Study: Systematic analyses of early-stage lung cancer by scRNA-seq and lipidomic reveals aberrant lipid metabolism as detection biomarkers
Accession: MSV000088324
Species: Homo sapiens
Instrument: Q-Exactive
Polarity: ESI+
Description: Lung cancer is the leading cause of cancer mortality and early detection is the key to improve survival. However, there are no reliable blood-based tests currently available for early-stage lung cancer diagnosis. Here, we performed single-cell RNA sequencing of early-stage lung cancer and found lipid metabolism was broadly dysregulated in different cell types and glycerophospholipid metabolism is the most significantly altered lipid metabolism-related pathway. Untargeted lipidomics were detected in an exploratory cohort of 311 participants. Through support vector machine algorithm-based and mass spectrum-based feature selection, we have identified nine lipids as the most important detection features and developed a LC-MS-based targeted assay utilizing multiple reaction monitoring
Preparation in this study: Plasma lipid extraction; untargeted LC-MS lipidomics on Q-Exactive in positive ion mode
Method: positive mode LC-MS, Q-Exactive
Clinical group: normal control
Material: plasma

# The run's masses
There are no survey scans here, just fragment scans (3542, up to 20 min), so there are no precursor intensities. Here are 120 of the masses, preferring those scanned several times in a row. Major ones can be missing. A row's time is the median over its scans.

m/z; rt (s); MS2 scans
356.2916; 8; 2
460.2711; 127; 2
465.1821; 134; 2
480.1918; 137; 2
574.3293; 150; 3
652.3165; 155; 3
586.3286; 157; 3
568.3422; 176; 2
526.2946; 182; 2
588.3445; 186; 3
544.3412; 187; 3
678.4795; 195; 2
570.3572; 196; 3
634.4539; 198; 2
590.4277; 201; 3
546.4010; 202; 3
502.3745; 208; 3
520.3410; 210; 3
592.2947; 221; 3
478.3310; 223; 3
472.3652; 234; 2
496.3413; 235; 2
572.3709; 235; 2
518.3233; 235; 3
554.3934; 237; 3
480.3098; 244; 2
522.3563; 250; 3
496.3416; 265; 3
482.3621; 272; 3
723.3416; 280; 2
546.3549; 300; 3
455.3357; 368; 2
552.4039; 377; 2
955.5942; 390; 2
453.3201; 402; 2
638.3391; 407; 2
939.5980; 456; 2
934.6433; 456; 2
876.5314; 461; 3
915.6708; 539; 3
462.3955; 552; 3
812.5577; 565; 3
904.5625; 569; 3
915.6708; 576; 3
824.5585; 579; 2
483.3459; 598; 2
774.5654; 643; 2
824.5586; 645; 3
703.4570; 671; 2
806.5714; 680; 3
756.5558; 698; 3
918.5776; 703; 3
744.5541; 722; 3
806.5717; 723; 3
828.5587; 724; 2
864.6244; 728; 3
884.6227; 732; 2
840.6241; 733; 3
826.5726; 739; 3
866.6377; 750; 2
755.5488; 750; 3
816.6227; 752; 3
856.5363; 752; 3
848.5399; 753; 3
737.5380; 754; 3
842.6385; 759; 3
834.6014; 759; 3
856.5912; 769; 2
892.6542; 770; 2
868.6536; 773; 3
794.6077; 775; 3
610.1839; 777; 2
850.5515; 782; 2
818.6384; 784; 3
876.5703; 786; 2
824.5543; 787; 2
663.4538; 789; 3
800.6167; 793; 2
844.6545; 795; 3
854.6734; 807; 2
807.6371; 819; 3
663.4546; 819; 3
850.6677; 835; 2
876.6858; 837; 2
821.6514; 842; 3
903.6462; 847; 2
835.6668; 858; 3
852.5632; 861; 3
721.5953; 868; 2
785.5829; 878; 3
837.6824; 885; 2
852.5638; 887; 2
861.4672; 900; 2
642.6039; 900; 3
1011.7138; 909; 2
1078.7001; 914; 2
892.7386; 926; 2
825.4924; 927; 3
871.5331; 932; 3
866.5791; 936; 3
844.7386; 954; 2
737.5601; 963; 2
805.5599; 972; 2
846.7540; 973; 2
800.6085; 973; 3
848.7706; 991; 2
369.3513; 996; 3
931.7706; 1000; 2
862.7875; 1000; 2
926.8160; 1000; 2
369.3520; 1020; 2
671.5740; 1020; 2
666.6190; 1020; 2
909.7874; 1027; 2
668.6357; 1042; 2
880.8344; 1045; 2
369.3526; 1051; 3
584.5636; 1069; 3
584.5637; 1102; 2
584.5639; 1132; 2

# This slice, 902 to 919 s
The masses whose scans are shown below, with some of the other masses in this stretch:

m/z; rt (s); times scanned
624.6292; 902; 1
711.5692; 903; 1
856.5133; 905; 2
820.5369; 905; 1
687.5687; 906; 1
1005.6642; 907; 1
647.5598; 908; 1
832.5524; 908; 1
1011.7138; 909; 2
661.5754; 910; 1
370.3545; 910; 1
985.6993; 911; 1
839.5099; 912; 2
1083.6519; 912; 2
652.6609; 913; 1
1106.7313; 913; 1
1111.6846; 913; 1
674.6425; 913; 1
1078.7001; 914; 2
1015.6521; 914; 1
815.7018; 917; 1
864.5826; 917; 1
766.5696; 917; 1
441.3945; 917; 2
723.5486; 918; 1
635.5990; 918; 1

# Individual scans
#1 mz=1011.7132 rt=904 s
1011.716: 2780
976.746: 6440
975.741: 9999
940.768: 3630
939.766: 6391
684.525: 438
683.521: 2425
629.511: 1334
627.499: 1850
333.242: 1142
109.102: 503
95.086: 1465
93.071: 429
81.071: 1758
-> Losses from the precursor: HCl to 975.741. Small ions: 109.102 C8H13+, 95.086 C7H11+, 81.071 C6H9+.

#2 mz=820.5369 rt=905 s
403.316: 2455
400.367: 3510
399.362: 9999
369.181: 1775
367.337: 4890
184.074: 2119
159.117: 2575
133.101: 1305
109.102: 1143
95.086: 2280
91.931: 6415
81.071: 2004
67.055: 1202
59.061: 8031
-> Small ions: 159.117 C12H15+, 133.101 C10H13+, 109.102 C8H13+, 95.086 C7H11+, 81.071 C6H9+, 67.055 C5H7+, 59.061 C2H7N2+.

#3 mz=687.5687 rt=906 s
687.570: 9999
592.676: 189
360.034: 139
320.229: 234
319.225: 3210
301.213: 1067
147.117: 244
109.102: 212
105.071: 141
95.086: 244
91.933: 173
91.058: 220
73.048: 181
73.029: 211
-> Ion formula probably C45H76NaO3+. Confidence 0.73.
Peaks: 73.029 = C3H5O2+ | 95.086 = C7H11+ | 105.071 = C8H9+ | 109.102 = C8H13+ | 147.117 = C11H15+ | 319.225 = C18H32NaO3+ | 687.570 = C45H76NaO3+ (precursor)

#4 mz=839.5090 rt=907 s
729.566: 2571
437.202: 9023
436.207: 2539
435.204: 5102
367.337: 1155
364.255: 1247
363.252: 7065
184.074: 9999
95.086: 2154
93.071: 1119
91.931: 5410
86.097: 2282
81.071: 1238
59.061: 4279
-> Small ions: 95.086 C7H11+, 93.071 C7H9+, 86.097 C5H12N+, 81.071 C6H9+, 59.061 C2H7N2+.

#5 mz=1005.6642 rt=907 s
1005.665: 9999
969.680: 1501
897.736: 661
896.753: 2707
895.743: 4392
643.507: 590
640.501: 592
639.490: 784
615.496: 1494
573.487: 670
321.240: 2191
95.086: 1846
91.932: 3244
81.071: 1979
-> Small ions: 95.086 C7H11+, 81.071 C6H9+.

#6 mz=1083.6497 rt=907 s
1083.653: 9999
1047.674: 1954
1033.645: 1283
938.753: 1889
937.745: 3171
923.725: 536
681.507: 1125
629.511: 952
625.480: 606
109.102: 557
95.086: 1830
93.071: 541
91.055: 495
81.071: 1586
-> Losses from the precursor: HCl to 1047.674. Small ions: 109.102 C8H13+, 95.086 C7H11+, 93.071 C7H9+, 91.055 C7H7+, 81.071 C6H9+. Commonly read as 91.055 (benzyl or tropylium), though other structures fit.

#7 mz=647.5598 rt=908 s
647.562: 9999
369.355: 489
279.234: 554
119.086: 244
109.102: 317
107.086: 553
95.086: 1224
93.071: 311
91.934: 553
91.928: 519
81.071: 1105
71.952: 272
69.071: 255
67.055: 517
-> Ion formula probably C39H76NaO5+.
Peaks: 67.055 = C5H7+ | 69.071 = C5H9+ | 81.071 = C6H9+ | 93.071 = C7H9+ | 95.086 = C7H11+ | 107.086 = C8H11+ | 109.102 = C8H13+ | 119.086 = C9H11+ | 279.234 = C18H31O2+ | 647.562 = C39H76NaO5+ (precursor)

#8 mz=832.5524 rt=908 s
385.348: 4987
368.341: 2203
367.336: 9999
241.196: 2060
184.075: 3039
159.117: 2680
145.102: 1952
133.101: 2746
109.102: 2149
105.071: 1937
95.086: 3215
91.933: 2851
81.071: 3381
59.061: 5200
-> Small ions: 145.102 C11H13+, 109.102 C8H13+, 105.071 C8H9+, 95.086 C7H11+, 81.071 C6H9+, 59.061 C2H7N2+.

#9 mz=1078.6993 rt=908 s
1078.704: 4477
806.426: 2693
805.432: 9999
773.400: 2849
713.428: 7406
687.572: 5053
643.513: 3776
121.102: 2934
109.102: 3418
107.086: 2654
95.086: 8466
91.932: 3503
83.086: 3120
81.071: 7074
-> Small ions: 121.102 C9H13+, 109.102 C8H13+, 107.086 C8H11+, 95.086 C7H11+, 83.086 C6H11+, 81.071 C6H9+.

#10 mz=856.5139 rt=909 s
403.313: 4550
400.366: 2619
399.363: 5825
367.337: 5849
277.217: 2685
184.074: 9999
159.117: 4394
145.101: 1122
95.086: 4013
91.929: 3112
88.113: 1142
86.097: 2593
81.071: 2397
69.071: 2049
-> Small ions: 159.117 C12H15+, 145.101 C11H13+, 95.086 C7H11+, 88.113 C5H14N+, 86.097 C5H12N+, 81.071 C6H9+, 69.071 C5H9+.

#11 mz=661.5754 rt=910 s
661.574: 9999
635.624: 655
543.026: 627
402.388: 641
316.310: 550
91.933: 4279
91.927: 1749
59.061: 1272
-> Ion formula C40H78NaO5+; adduct and structure open. Another ion of the same compound would help confirm this.

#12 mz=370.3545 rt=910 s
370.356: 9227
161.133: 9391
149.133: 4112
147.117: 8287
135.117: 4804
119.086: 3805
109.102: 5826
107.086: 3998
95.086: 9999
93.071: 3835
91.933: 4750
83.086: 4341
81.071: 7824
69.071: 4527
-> Small ions: 149.133 C11H17+, 147.117 C11H15+, 135.117 C10H15+, 119.086 C9H11+, 109.102 C8H13+, 107.086 C8H11+, 95.086 C7H11+, 93.071 C7H9+, 83.086 C6H11+, 81.071 C6H9+, 69.071 C5H9+.

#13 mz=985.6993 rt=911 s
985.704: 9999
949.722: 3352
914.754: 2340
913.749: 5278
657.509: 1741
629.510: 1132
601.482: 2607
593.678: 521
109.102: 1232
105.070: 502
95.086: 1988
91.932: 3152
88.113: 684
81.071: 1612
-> Losses from the precursor: HCl to 949.722. Small ions: 109.102 C8H13+, 105.070 C8H9+, 95.086 C7H11+, 88.113 C5H14N+, 81.071 C6H9+.

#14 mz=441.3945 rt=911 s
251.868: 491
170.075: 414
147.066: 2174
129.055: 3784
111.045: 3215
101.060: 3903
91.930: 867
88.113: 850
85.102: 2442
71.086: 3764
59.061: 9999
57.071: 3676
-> Likely formula C27H52O4 ([M+H]+, ion C27H53O4+). Confidence 0.90. Likely class: Fatty Acyls.
Structure candidates for C27H52O4 [M+H]+, most likely first: CCCCCCCCCCCCCOC(=O)CCCCC(=O)OCCCCCCCC (in silico) (0.14) | none of these (0.86)
Peaks: 57.071 = C4H9+ | 71.086 = C5H11+ | 85.102 = C6H13+ | 101.060 = C5H9O2+ | 111.045 = C6H7O2+ | 129.055 = C6H9O3+ | 147.066 = C6H11O4+

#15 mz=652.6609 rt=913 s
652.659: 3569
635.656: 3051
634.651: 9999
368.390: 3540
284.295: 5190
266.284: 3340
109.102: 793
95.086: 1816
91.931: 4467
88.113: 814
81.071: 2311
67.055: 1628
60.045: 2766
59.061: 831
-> Probably Cer 42:0;O2, C42H85NO3, as [M+H]+. Confidence 0.74.
Peaks: 60.045 = C2H6NO+ | 67.055 = C5H7+ | 81.071 = C6H9+ | 88.113 = C5H14N+ | 95.086 = C7H11+ | 109.102 = C8H13+ | 266.284 = C18H36N+ | 284.295 = C18H38NO+ | 368.390 = C24H50NO+ | 634.651 = C42H84NO2+ (loss of H2O) | 652.659 = C42H86NO3+ (precursor)

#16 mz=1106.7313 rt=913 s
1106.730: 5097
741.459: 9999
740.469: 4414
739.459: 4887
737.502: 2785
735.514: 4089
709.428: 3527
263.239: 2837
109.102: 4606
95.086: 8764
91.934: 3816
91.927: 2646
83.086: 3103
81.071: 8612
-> Small ions: 109.102 C8H13+, 95.086 C7H11+, 83.086 C6H11+, 81.071 C6H9+.

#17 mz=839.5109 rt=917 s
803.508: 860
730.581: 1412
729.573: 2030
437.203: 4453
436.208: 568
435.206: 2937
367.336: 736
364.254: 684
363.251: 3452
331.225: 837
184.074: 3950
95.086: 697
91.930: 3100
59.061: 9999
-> Small ions: 95.086 C7H11+, 59.061 C2H7N2+.

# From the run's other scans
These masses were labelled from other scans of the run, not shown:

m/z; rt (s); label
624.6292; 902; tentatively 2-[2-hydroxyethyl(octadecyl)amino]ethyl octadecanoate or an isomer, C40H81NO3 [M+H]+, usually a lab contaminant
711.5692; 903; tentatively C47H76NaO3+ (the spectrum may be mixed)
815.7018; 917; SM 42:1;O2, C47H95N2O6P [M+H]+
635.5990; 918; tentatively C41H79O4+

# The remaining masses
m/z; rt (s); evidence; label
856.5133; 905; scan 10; not assigned
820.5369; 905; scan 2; not assigned
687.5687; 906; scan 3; tentatively C45H76NaO3+
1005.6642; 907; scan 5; not assigned
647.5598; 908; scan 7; tentatively C39H76NaO5+
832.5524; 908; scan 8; not assigned
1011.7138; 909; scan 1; not assigned
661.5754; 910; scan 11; probably C40H78NaO5+
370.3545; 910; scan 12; not assigned
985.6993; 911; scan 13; not assigned
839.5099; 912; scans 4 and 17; not assigned
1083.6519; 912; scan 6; not assigned
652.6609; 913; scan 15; likely Cer 42:0;O2, C42H85NO3 [M+H]+
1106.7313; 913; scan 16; not assigned
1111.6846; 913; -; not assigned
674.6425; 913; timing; probably [M+Na]+ of the molecule that gives 652.6609 (likely Cer 42:0;O2)
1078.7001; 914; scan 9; not assigned
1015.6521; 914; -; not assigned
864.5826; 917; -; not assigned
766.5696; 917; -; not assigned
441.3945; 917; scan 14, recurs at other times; probably C27H52O4 [M+H]+ (perhaps background, or a peak's tail)
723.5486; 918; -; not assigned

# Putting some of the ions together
- At 913 s, 2 masses probably come from one molecule, likely Cer 42:0;O2 (C42H85NO3): 652.6609 [M+H]+ and 674.6425 [M+Na]+.